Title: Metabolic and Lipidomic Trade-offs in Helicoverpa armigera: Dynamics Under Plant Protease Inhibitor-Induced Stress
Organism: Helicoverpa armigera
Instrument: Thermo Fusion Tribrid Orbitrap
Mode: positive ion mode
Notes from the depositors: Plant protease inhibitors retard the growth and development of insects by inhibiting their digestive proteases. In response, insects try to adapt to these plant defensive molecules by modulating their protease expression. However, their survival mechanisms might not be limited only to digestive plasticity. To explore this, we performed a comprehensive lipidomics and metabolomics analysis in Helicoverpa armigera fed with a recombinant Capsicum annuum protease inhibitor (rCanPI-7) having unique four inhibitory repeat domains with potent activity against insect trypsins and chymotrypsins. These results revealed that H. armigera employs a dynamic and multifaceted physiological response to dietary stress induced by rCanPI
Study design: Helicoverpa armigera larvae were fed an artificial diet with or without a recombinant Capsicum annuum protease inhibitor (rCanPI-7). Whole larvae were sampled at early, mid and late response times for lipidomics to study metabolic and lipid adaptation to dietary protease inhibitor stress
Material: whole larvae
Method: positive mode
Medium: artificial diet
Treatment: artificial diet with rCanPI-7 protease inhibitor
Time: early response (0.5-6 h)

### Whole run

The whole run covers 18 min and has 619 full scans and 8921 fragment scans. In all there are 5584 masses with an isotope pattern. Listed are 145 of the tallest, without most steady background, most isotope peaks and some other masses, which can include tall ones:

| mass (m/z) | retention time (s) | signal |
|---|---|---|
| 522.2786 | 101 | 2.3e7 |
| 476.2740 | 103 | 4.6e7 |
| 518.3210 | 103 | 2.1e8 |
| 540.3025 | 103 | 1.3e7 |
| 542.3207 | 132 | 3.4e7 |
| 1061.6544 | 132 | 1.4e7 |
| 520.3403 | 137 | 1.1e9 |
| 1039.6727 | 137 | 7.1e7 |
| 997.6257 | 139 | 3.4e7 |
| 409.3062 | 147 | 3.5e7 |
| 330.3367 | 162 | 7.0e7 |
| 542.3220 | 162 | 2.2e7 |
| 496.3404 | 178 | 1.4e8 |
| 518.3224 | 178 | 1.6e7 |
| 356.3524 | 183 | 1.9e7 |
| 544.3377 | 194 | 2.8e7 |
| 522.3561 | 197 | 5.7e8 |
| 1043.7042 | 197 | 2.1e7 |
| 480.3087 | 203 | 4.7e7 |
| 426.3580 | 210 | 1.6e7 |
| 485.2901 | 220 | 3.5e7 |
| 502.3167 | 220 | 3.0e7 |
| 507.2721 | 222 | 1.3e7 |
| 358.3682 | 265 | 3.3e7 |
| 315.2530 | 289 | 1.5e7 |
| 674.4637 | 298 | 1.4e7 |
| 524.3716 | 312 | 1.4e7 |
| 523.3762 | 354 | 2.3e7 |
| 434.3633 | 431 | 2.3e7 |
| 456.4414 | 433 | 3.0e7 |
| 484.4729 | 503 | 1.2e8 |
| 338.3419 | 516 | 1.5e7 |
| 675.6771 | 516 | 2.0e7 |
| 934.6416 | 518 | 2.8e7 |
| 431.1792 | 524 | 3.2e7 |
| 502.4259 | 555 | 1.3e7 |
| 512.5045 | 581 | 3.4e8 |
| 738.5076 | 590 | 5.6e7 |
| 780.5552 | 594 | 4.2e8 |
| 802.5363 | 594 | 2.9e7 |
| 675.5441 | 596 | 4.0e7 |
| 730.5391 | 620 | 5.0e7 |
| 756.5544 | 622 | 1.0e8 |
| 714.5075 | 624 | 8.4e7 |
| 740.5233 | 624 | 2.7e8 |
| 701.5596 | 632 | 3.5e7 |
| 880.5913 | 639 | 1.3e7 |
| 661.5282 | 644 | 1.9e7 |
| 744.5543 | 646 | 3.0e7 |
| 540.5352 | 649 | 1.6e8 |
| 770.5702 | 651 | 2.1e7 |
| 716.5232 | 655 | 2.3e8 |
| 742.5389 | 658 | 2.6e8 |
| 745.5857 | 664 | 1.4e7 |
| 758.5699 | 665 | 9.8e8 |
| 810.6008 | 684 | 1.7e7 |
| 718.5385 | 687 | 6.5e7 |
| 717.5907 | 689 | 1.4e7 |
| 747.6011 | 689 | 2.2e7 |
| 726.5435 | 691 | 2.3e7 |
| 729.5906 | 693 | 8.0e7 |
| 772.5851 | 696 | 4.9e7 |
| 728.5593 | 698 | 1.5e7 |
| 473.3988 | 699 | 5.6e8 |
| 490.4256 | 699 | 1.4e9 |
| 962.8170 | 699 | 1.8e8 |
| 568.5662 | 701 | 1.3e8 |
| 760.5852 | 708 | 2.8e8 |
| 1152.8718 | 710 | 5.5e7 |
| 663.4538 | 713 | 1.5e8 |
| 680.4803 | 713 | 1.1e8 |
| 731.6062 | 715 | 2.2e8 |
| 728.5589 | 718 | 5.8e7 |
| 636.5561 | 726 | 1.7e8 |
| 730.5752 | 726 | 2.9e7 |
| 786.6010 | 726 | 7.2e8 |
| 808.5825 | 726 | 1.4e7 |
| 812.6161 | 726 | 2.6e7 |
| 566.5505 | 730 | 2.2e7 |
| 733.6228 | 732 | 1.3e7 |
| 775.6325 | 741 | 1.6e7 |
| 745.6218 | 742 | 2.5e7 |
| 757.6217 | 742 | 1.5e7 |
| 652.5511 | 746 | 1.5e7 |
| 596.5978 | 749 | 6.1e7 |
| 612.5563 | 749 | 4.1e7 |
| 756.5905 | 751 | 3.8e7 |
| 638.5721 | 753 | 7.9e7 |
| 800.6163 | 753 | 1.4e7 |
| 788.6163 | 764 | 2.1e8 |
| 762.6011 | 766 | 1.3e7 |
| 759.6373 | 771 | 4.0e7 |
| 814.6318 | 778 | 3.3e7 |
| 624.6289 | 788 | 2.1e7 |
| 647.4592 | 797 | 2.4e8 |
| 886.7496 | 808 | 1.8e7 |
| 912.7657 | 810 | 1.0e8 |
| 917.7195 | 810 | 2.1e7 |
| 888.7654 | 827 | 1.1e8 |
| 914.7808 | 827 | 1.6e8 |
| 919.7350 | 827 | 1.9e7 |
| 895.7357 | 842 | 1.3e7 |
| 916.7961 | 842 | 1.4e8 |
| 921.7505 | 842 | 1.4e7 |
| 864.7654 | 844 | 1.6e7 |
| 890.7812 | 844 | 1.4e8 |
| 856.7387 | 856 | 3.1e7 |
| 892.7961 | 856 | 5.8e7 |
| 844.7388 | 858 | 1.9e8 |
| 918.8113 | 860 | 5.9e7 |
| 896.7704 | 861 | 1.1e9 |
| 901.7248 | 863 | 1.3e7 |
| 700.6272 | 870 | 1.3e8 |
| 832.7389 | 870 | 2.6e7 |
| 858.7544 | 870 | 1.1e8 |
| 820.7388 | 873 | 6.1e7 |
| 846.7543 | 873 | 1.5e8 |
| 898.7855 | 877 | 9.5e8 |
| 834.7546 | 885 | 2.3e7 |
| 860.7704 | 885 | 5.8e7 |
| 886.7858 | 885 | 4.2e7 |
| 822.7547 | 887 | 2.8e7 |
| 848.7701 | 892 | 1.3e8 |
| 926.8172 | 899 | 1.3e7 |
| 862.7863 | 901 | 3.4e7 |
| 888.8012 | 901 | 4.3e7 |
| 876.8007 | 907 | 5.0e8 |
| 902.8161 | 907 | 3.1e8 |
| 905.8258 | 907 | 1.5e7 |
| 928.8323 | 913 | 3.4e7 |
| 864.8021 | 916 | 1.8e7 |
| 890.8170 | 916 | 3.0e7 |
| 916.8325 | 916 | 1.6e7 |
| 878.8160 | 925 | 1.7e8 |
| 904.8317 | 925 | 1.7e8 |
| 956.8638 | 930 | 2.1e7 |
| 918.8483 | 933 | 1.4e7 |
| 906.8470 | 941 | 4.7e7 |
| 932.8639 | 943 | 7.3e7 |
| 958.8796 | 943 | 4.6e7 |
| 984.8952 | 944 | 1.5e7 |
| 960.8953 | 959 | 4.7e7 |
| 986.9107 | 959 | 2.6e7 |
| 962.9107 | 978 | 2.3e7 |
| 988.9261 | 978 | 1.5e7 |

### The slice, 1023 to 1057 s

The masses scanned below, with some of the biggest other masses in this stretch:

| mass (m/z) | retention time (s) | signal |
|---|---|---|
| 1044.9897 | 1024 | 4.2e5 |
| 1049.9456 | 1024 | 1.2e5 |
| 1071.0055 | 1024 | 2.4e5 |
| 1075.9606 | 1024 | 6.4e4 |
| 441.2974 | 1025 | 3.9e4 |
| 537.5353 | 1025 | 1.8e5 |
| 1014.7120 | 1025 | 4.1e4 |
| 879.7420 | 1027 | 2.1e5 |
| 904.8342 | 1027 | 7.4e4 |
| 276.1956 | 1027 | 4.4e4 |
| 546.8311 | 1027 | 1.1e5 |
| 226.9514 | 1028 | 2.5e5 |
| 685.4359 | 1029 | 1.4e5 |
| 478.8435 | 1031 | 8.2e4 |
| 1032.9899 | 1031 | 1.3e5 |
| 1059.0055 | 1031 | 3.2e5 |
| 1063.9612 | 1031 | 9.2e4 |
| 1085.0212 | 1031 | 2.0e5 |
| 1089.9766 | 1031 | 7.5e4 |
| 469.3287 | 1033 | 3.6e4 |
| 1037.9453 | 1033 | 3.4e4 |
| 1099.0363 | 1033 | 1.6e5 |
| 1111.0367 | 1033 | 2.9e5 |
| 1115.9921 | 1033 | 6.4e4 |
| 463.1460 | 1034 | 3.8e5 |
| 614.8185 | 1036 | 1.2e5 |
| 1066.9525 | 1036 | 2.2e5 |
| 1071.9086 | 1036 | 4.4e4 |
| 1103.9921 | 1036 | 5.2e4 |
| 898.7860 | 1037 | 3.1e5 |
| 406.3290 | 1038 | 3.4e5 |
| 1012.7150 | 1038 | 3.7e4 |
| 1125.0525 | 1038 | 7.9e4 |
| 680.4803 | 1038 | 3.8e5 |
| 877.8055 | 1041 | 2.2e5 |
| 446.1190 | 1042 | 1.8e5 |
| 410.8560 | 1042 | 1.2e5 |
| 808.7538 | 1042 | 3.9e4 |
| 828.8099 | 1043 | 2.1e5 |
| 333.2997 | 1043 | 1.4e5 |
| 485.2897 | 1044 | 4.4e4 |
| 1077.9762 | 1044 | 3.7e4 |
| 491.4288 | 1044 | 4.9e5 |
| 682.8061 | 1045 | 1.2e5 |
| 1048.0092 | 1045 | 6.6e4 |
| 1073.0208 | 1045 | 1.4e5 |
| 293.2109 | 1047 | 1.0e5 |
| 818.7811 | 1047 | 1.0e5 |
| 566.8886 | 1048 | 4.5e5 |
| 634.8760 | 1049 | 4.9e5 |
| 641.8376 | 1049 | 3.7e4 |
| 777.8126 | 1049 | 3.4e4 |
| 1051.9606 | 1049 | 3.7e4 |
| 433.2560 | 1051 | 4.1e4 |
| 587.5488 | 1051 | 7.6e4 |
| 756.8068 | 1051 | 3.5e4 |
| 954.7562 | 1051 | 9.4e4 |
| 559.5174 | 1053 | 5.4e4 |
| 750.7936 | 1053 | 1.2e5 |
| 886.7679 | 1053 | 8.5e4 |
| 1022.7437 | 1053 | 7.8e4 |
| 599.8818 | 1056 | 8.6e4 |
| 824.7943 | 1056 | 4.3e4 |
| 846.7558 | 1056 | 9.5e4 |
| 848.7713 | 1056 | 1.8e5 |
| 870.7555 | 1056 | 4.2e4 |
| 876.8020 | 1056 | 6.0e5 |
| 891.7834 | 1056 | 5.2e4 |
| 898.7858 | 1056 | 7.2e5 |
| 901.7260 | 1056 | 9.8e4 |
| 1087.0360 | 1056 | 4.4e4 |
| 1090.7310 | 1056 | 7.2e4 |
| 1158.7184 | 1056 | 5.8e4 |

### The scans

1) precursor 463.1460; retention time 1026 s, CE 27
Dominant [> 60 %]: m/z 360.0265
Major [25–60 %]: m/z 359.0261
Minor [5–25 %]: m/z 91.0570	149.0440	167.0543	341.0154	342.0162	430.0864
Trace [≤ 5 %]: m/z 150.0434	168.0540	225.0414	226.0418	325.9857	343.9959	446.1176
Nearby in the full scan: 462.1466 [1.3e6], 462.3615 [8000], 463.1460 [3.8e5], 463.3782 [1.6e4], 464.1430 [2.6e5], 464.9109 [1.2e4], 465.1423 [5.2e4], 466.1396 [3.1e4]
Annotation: Likely siloxane background ion. This scan alone may not settle the call.

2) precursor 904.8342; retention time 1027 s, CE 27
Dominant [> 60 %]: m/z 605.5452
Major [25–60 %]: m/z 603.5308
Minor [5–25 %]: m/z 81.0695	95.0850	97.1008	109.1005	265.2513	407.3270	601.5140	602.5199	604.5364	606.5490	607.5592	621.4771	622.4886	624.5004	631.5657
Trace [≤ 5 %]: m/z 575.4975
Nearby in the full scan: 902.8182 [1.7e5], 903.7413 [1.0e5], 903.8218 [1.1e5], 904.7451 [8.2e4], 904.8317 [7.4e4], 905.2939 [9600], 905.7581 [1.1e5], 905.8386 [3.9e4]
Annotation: Ion C57H110NO6+, likely [M+NH4]+ of C57H106O6; structure open. Class: Glycerolipids. The spectrum may be mixed.
Assigned peaks:
- 605.5452 C39H73O4+
- 603.5308 C39H71O4+
- 265.2513 C18H33O+
- 109.1005 C8H13+
- 97.1008 C7H13+
- 95.0850 C7H11+
- 81.0695 C6H9+

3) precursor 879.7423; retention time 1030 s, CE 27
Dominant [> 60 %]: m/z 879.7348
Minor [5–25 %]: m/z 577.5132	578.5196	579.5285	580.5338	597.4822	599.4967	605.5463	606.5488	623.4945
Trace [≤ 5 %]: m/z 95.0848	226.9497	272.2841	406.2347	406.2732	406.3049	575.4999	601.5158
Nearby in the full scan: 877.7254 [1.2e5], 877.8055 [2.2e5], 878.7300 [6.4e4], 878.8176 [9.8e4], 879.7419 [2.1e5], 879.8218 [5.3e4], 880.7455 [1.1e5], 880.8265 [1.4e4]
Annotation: Ion C55H100NaO6+, likely [M+Na]+ of C55H100O6; structure open. Class: Glycerolipids. This scan alone may not settle the call.
Assigned peaks:
- 879.7348 C55H100NaO6+ precursor
- 601.5158 C39H69O4+
- 599.4967 C37H68NaO4+
- 597.4822 C37H66NaO4+
- 579.5285 C35H72NaO4+
- 577.5132 C35H70NaO4+
- 575.4999 C37H67O4+
- 406.3049 C25H42O4+•
- 95.0848 C7H11+

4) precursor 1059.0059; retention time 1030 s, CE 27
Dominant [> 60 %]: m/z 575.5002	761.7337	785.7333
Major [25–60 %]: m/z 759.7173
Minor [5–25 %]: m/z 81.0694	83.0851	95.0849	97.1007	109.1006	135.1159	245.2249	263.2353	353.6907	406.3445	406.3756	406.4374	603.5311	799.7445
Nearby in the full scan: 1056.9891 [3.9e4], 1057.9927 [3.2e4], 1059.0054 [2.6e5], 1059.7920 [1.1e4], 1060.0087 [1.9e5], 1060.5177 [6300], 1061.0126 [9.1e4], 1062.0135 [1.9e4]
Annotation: Ion C68H132NO6+, likely [M+NH4]+ of C68H128O6; structure open. Class: Glycerolipids.
Assigned peaks:
- 785.7333 C52H97O4+
- 761.7337 C50H97O4+
- 759.7173 C50H95O4+
- 603.5311 C39H71O4+
- 406.4374 C28H56N+
- 406.3445 C29H44N+
- 263.2353 C18H31O+
- 245.2249 C18H29+
- 135.1159 C10H15+
- 109.1006 C8H13+
- 97.1007 C7H13+
- 95.0849 C7H11+
- 83.0851 C6H11+
- 81.0694 C6H9+

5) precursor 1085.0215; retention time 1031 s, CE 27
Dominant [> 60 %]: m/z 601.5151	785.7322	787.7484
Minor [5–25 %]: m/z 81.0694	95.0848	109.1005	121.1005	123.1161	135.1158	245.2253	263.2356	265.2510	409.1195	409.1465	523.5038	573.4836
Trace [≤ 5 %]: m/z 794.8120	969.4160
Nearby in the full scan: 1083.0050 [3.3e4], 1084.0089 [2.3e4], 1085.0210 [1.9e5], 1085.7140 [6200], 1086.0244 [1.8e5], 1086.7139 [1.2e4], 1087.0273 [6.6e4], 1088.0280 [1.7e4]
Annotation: Ion formula probably C70H134NO6+.
Assigned peaks:
- 787.7484 C52H99O4+
- 785.7322 C52H97O4+
- 601.5151 C39H69O4+
- 265.2510 C18H33O+
- 263.2356 C18H31O+
- 245.2253 C18H29+
- 135.1158 C10H15+
- 123.1161 C9H15+
- 121.1005 C9H13+
- 109.1005 C8H13+
- 95.0848 C7H11+
- 81.0694 C6H9+

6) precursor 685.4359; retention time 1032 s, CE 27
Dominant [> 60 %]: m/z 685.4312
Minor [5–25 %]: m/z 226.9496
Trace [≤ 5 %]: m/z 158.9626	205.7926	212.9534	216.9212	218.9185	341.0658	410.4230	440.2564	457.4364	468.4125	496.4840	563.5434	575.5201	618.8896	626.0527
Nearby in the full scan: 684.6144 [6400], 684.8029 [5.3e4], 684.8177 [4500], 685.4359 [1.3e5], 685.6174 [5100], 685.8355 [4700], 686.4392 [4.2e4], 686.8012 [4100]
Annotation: The ion is C42H63NaO4P+. Another ion of the same compound would help confirm this.

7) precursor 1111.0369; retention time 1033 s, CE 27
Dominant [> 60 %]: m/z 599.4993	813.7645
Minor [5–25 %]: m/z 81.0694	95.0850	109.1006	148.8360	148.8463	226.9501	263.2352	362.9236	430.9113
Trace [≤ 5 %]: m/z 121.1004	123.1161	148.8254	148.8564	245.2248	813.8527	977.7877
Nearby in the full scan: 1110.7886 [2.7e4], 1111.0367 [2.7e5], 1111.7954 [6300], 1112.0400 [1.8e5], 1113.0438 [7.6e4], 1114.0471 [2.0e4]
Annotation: Ion formula probably C72H136NO6+.
Assigned peaks:
- 813.7645 C54H101O4+
- 263.2352 C18H31O+
- 109.1006 C8H13+
- 95.0850 C7H11+
- 81.0694 C6H9+

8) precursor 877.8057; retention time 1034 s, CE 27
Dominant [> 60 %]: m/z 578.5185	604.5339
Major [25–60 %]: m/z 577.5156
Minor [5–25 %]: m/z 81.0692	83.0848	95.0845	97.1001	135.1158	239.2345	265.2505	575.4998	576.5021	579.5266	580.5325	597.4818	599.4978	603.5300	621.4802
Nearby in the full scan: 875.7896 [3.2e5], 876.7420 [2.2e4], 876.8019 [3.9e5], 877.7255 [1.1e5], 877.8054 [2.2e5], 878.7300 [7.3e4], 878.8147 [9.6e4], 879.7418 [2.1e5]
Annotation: The ion is C55H106NO6+. The selected precursor is its M+1 isotope peak.

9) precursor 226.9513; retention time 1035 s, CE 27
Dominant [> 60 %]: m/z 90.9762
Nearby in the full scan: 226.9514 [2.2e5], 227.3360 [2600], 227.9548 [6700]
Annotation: Likely salt cluster ion. This scan alone may not settle the call.

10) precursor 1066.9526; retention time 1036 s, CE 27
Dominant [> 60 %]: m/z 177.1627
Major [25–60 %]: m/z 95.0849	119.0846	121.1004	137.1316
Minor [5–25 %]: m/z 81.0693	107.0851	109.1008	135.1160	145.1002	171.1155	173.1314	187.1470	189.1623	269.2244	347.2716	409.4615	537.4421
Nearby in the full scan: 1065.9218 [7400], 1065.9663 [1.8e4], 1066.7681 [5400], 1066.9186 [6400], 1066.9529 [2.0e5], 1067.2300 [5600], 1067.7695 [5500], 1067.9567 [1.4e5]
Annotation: Low-mass fragments fit 173.1314 C13H17+, 171.1155 C13H15+, 145.1002 C11H13+, 137.1316 C10H17+, 135.1160 C10H15+, 121.1004 C9H13+, 119.0846 C9H11+, 109.1008 C8H13+, 107.0851 C8H11+, 95.0849 C7H11+, 81.0693 C6H9+.

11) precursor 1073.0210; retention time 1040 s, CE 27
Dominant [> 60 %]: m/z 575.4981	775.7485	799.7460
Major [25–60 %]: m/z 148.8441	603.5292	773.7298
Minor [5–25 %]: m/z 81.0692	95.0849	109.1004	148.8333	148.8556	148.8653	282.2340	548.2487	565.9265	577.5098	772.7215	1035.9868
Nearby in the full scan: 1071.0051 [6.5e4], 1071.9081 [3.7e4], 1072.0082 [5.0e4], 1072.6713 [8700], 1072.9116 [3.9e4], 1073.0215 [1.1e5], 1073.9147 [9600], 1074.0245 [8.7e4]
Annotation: Low-mass fragments fit 109.1004 C8H13+, 95.0849 C7H11+, 81.0692 C6H9+.

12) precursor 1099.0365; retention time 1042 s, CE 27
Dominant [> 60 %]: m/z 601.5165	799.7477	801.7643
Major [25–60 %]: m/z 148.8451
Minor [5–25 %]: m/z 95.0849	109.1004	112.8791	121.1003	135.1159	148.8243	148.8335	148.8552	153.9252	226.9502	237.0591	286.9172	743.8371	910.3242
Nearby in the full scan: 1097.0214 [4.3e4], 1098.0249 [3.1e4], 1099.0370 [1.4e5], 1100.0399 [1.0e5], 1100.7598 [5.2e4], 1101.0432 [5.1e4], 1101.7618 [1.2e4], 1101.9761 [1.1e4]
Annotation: Ion formula probably C71H136NO6+.
Assigned peaks:
- 801.7643 C53H101O4+
- 799.7477 C53H99O4+
- 135.1159 C10H15+
- 121.1003 C9H13+
- 109.1004 C8H13+
- 95.0849 C7H11+

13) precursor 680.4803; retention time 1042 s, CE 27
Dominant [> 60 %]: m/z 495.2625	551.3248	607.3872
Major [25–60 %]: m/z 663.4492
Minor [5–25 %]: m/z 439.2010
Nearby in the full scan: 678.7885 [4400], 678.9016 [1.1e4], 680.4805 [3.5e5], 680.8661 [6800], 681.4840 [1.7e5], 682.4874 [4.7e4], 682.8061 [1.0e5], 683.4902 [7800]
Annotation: [M+NH4]+ of C42H63O4P; probably Tris(2,4-di-tert-butylphenyl)phosphate, CC(C)(C)c1ccc(OP(=O)(Oc2ccc(C(C)(C)C)cc2C(C)(C)C)Oc2ccc(C(C)(C)C)cc2C(C)(C)C)c(C(C)(C)C)c1 or a near isomer. Class: Organic phosphoric acids and derivatives.
Ranked candidates for C42H63O4P [M+NH4]+:
- 0.41 Tris(2,4-di-tert-butylphenyl)phosphate, CC(C)(C)c1ccc(OP(=O)(Oc2ccc(C(C)(C)C)cc2C(C)(C)C)Oc2ccc(C(C)(C)C)cc2C(C)(C)C)c(C(C)(C)C)c1
- 0.04 tris(3,5-ditert-butylphenyl) phosphate, CC(C)(C)c1cc(OP(=O)(Oc2cc(C(C)(C)C)cc(C(C)(C)C)c2)Oc2cc(C(C)(C)C)cc(C(C)(C)C)c2)cc(C(C)(C)C)c1
- 0.55 something else
Assigned peaks:
- 663.4492 C42H64O4P+ (NH3 lost)
- 607.3872 C38H56O4P+ (C4H11N lost)
- 551.3248 C34H48O4P+
- 495.2625 C30H40O4P+
- 439.2010 C26H32O4P+

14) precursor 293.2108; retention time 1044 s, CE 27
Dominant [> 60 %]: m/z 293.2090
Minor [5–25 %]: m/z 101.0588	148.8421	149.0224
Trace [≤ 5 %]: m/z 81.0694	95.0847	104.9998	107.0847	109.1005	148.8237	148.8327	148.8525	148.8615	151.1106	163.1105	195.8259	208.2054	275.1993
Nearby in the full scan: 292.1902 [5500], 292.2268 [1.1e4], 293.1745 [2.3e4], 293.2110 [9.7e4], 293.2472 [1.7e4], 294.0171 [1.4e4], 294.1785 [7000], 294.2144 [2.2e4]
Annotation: Ion formula probably C18H29O3+.

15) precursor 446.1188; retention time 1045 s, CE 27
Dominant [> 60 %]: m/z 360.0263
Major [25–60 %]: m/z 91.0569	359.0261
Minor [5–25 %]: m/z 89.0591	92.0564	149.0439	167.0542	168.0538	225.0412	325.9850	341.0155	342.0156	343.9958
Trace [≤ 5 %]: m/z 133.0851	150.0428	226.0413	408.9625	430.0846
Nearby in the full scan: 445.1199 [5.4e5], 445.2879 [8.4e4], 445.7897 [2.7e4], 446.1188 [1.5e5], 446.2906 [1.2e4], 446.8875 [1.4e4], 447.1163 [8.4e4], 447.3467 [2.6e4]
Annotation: Likely siloxane background ion. This scan alone may not settle the call.

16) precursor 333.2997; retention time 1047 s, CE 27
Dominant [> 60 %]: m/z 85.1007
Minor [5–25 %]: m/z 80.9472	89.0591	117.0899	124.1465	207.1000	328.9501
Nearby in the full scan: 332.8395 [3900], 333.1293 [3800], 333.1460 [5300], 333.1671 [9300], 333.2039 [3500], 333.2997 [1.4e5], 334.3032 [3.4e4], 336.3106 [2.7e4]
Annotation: Ion formula probably C19H41O4+.
Ranked candidates for C19H40O4 [M+H]+:
- 0.14 1-[1-(1-decoxypropan-2-yloxy)propan-2-yloxy]propan-2-ol, CCCCCCCCCCOCC(C)OCC(C)OCC(C)O
- 0.12 2-[2-(2-tridecoxyethoxy)ethoxy]ethanol, CCCCCCCCCCCCCOCCOCCOCCO
- 0.74 something else
Assigned peaks:
- 117.0899 C6H13O2+
- 85.1007 C6H13+

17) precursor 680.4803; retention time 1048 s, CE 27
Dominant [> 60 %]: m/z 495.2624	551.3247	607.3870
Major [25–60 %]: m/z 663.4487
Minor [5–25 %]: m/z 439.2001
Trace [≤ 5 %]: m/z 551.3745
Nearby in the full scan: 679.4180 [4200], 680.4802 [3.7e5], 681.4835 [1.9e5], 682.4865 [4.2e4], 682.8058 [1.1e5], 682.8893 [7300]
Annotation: [M+NH4]+ of C42H63O4P; probably Tris(2,4-di-tert-butylphenyl)phosphate, CC(C)(C)c1ccc(OP(=O)(Oc2ccc(C(C)(C)C)cc2C(C)(C)C)Oc2ccc(C(C)(C)C)cc2C(C)(C)C)c(C(C)(C)C)c1 or a near isomer. Class: Organic phosphoric acids and derivatives.
Ranked candidates for C42H63O4P [M+NH4]+:
- 0.41 Tris(2,4-di-tert-butylphenyl)phosphate, CC(C)(C)c1ccc(OP(=O)(Oc2ccc(C(C)(C)C)cc2C(C)(C)C)Oc2ccc(C(C)(C)C)cc2C(C)(C)C)c(C(C)(C)C)c1
- 0.04 tris(3,5-ditert-butylphenyl) phosphate, CC(C)(C)c1cc(OP(=O)(Oc2cc(C(C)(C)C)cc(C(C)(C)C)c2)Oc2cc(C(C)(C)C)cc(C(C)(C)C)c2)cc(C(C)(C)C)c1
- 0.55 something else
Assigned peaks:
- 663.4487 C42H64O4P+ (NH3 lost)
- 607.3870 C38H56O4P+ (C4H11N lost)
- 551.3247 C34H48O4P+
- 495.2624 C30H40O4P+
- 439.2001 C26H32O4P+

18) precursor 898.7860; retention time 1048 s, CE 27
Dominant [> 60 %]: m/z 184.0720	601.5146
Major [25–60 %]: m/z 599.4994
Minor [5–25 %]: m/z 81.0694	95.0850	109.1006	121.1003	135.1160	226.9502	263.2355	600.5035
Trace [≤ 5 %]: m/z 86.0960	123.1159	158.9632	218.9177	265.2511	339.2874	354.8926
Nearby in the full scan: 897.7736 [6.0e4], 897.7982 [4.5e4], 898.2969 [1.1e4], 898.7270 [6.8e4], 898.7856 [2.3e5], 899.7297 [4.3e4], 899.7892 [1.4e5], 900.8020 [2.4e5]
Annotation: Low-mass fragments fit 135.1160 C10H15+, 121.1003 C9H13+, 109.1006 C8H13+, 95.0850 C7H11+, 81.0694 C6H9+.

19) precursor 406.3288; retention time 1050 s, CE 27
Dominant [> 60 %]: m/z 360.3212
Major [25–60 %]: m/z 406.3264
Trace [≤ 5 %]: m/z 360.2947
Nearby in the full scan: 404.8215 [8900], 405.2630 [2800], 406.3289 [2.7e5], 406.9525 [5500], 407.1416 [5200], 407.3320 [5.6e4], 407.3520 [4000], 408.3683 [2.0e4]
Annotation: Ion formula probably C23H45NNaO3+.
Ranked candidates for C23H45NO3 [M+Na]+:
- 0.17 Serinolamide A, CCCCCCCCCCCCCC=CCCC(=O)N(C)C(CO)COC
- 0.83 something else
Assigned peaks:
- 406.3264 C23H45NNaO3+ precursor
- 360.3212 C22H43NNaO+ (CH2O2 lost)

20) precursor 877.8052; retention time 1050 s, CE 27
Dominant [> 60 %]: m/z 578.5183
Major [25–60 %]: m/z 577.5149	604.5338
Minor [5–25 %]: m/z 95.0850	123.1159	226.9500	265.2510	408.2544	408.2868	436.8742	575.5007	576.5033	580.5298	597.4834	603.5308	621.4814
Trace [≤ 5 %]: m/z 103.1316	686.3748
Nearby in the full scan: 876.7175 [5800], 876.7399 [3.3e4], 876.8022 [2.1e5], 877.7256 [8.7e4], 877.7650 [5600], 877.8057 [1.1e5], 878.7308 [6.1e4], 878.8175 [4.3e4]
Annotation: The ion is C55H106NO6+. The selected precursor is its M+1 isotope peak.

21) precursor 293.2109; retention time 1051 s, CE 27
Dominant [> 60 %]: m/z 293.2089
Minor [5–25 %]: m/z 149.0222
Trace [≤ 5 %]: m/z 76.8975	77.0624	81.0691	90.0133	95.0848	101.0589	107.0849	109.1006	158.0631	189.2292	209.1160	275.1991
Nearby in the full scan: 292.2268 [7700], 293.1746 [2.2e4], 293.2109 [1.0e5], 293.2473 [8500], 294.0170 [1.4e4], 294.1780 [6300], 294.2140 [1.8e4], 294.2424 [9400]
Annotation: Ion formula probably C18H29O3+.

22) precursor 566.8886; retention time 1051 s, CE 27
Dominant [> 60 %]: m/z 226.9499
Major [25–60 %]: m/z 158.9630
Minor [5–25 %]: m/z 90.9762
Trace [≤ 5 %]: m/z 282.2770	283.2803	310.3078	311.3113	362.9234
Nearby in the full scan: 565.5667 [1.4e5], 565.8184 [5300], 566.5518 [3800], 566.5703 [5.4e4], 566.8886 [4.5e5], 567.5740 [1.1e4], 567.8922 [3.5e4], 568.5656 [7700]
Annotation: Likely salt cluster ion.

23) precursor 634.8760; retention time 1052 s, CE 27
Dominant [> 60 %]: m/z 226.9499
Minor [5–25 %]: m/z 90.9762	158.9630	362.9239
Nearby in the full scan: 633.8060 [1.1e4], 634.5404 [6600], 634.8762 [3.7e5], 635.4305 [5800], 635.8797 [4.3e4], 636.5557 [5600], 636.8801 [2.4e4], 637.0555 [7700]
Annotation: Likely salt cluster ion.

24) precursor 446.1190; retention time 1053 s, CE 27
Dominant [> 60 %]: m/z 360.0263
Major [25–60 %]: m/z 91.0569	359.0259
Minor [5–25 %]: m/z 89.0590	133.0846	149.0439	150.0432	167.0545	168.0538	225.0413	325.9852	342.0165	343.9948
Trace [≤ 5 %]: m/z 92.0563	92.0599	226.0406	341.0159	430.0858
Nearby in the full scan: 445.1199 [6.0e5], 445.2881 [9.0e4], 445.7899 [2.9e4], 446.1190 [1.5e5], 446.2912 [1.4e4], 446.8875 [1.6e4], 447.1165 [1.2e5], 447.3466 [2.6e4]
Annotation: Likely siloxane background ion. This scan alone may not settle the call.

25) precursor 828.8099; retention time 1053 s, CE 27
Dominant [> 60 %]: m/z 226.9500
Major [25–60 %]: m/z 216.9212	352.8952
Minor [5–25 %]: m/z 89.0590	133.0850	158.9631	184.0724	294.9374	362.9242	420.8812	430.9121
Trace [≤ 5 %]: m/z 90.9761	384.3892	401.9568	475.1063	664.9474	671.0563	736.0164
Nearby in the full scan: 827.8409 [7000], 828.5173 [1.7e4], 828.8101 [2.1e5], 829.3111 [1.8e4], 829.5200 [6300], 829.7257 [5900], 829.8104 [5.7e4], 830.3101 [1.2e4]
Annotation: Probably not a sample metabolite as such: salt cluster ion, C11H11O22ClNa13+.

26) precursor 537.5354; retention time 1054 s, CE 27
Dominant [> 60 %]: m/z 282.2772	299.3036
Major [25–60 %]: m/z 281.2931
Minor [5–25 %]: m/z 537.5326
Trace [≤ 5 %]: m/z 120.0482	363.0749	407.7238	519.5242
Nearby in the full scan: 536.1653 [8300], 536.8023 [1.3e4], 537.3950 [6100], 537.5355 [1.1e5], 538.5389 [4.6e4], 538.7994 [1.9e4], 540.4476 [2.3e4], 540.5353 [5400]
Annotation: [M+H]+ of C34H68N2O2; probably N-[2-(hexadecanoylamino)ethyl]hexadecanamide, CCCCCCCCCCCCCCCC(=O)NCCNC(=O)CCCCCCCCCCCCCCC or a near isomer. Class: Fatty Acyls.
Assigned peaks:
- 537.5326 C34H69N2O2+ precursor
- 299.3036 C18H39N2O+
- 282.2772 C18H36NO+
- 281.2931 C18H37N2+

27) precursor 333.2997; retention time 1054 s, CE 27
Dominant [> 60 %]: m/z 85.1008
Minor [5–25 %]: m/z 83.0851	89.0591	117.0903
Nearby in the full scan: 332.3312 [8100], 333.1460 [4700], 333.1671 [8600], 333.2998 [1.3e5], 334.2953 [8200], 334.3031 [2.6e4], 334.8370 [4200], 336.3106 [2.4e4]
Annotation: Ion C19H41O4+, likely [M+H]+ of C19H40O4; structure open. Class: Organooxygen compounds.
Ranked candidates for C19H40O4 [M+H]+:
- 0.26 1-[1-(1-decoxypropan-2-yloxy)propan-2-yloxy]propan-2-ol, CCCCCCCCCCOCC(C)OCC(C)OCC(C)O
- 0.11 2-[2-(2-tridecoxyethoxy)ethoxy]ethanol, CCCCCCCCCCCCCOCCOCCOCCO
- 0.03 CC(CO)OCC(C)OCC(C)OC(C)(C)C(C)CC(C)(C)C
- 0.60 something else
Assigned peaks:
- 117.0903 C6H13O2+
- 85.1008 C6H13+
- 83.0851 C6H11+

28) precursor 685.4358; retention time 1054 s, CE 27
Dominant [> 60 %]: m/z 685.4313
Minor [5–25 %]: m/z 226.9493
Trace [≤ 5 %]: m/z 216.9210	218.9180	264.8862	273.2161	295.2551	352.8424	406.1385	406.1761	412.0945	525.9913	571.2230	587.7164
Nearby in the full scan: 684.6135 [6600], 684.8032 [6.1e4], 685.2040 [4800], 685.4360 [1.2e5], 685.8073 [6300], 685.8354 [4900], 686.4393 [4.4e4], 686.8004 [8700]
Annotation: The ion is C42H63NaO4P+. Another ion of the same compound would help confirm this.

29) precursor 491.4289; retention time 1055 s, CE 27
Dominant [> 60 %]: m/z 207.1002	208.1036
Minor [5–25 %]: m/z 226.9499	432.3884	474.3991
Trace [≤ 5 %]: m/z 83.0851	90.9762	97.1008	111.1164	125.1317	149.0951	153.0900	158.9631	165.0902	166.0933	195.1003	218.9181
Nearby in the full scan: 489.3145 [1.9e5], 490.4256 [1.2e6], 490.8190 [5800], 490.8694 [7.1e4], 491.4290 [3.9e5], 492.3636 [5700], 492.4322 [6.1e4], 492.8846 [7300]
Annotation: [M+NH4]+ of C31H52O3; a weak lead is alpha-TOCHOPHERYL ACETATE, CC(=O)Oc1c(C)c(C)c2c(c1C)CCC(C)(CCCC(C)CCCC(C)CCCC(C)C)O2 or something close to it. Class: Prenol lipids. The selected precursor is its M+1 isotope peak.

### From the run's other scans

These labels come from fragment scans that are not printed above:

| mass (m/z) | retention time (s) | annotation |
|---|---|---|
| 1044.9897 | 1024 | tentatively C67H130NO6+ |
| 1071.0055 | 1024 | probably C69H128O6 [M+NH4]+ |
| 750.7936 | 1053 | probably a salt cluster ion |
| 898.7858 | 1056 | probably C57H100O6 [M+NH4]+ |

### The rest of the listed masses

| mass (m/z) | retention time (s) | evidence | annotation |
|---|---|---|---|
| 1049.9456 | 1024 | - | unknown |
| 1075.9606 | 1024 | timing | probably [M+Na]+ of the molecule that gives 1071.0055 (C69H128O6) |
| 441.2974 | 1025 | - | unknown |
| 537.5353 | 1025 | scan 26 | likely N-[2-(hexadecanoylamino)ethyl]hexadecanamide or an isomer, C34H68N2O2 [M+H]+, usually a lab contaminant |
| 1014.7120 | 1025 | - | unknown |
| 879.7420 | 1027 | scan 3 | probably C55H100O6 [M+Na]+ |
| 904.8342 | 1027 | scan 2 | probably C57H106O6 [M+NH4]+ (the spectrum may be mixed) |
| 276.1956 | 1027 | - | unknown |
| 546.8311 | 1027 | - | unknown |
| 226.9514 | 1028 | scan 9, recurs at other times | probably a salt cluster ion (perhaps background, or a peak's tail) |
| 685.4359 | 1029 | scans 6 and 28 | probably C42H63NaO4P+ |
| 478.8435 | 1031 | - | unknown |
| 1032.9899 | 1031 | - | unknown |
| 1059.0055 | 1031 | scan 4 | probably C68H128O6 [M+NH4]+ |
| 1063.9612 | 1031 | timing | probably [M+Na]+ of the molecule that gives 1059.0055 (C68H128O6) |
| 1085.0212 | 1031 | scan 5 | tentatively C70H134NO6+ |
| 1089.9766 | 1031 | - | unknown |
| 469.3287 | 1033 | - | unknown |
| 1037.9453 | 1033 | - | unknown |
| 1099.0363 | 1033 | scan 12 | tentatively C71H136NO6+ |
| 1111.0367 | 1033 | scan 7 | tentatively C72H136NO6+ |
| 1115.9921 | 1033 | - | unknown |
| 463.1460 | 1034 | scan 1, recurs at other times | probably a siloxane background ion (perhaps background, or a peak's tail) |
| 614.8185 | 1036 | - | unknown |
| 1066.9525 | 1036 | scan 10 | unknown |
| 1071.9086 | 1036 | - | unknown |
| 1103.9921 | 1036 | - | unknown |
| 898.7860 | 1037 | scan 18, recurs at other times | unknown (perhaps background, or a peak's tail) |
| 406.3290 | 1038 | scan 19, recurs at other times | tentatively C23H45NNaO3+ (perhaps background, or a peak's tail) |
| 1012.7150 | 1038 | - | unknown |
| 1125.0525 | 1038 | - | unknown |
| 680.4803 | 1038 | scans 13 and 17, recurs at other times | likely Tris(2,4-di-tert-butylphenyl)phosphate or an isomer, C42H63O4P [M+NH4]+, usually a lab contaminant (perhaps background, or a peak's tail) |
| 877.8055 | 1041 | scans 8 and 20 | perhaps an isotope peak of C55H106NO6+ |
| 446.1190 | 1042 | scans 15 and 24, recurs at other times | probably a siloxane background ion (perhaps background, or a peak's tail) |
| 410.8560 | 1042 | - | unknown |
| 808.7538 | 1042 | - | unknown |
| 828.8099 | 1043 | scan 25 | probably a salt cluster ion |
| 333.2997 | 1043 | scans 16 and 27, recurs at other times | probably C19H40O4 [M+H]+ (perhaps background, or a peak's tail) |
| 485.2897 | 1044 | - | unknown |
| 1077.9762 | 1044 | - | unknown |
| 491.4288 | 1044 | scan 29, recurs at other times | perhaps an isotope peak of C31H56NO3+ (perhaps background, or a peak's tail) |
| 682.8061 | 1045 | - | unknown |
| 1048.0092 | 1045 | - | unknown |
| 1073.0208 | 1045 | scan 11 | unknown |
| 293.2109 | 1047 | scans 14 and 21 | tentatively C18H29O3+ |
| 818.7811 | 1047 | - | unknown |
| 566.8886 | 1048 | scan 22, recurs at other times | probably a salt cluster ion (perhaps background, or a peak's tail) |
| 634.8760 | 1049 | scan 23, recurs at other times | probably a salt cluster ion (perhaps background, or a peak's tail) |
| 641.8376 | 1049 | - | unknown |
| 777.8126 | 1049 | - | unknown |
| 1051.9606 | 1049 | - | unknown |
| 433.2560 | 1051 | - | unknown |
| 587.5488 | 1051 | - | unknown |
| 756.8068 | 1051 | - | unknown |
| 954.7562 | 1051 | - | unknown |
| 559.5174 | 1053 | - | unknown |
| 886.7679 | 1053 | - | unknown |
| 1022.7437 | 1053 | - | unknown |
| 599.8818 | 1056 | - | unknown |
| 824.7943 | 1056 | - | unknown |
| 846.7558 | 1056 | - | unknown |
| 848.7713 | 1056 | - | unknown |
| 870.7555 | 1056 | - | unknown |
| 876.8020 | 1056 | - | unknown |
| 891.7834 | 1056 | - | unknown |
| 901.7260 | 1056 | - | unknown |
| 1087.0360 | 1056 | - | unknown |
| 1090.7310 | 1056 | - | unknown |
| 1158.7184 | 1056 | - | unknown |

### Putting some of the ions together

- At 1024 s, 2 masses probably come from one molecule, C69H128O6: 1071.0055 [M+NH4]+ and 1075.9606 [M+Na]+.
- At 1031 s, 2 masses probably come from one molecule, C68H128O6: 1059.0055 [M+NH4]+ and 1063.9612 [M+Na]+.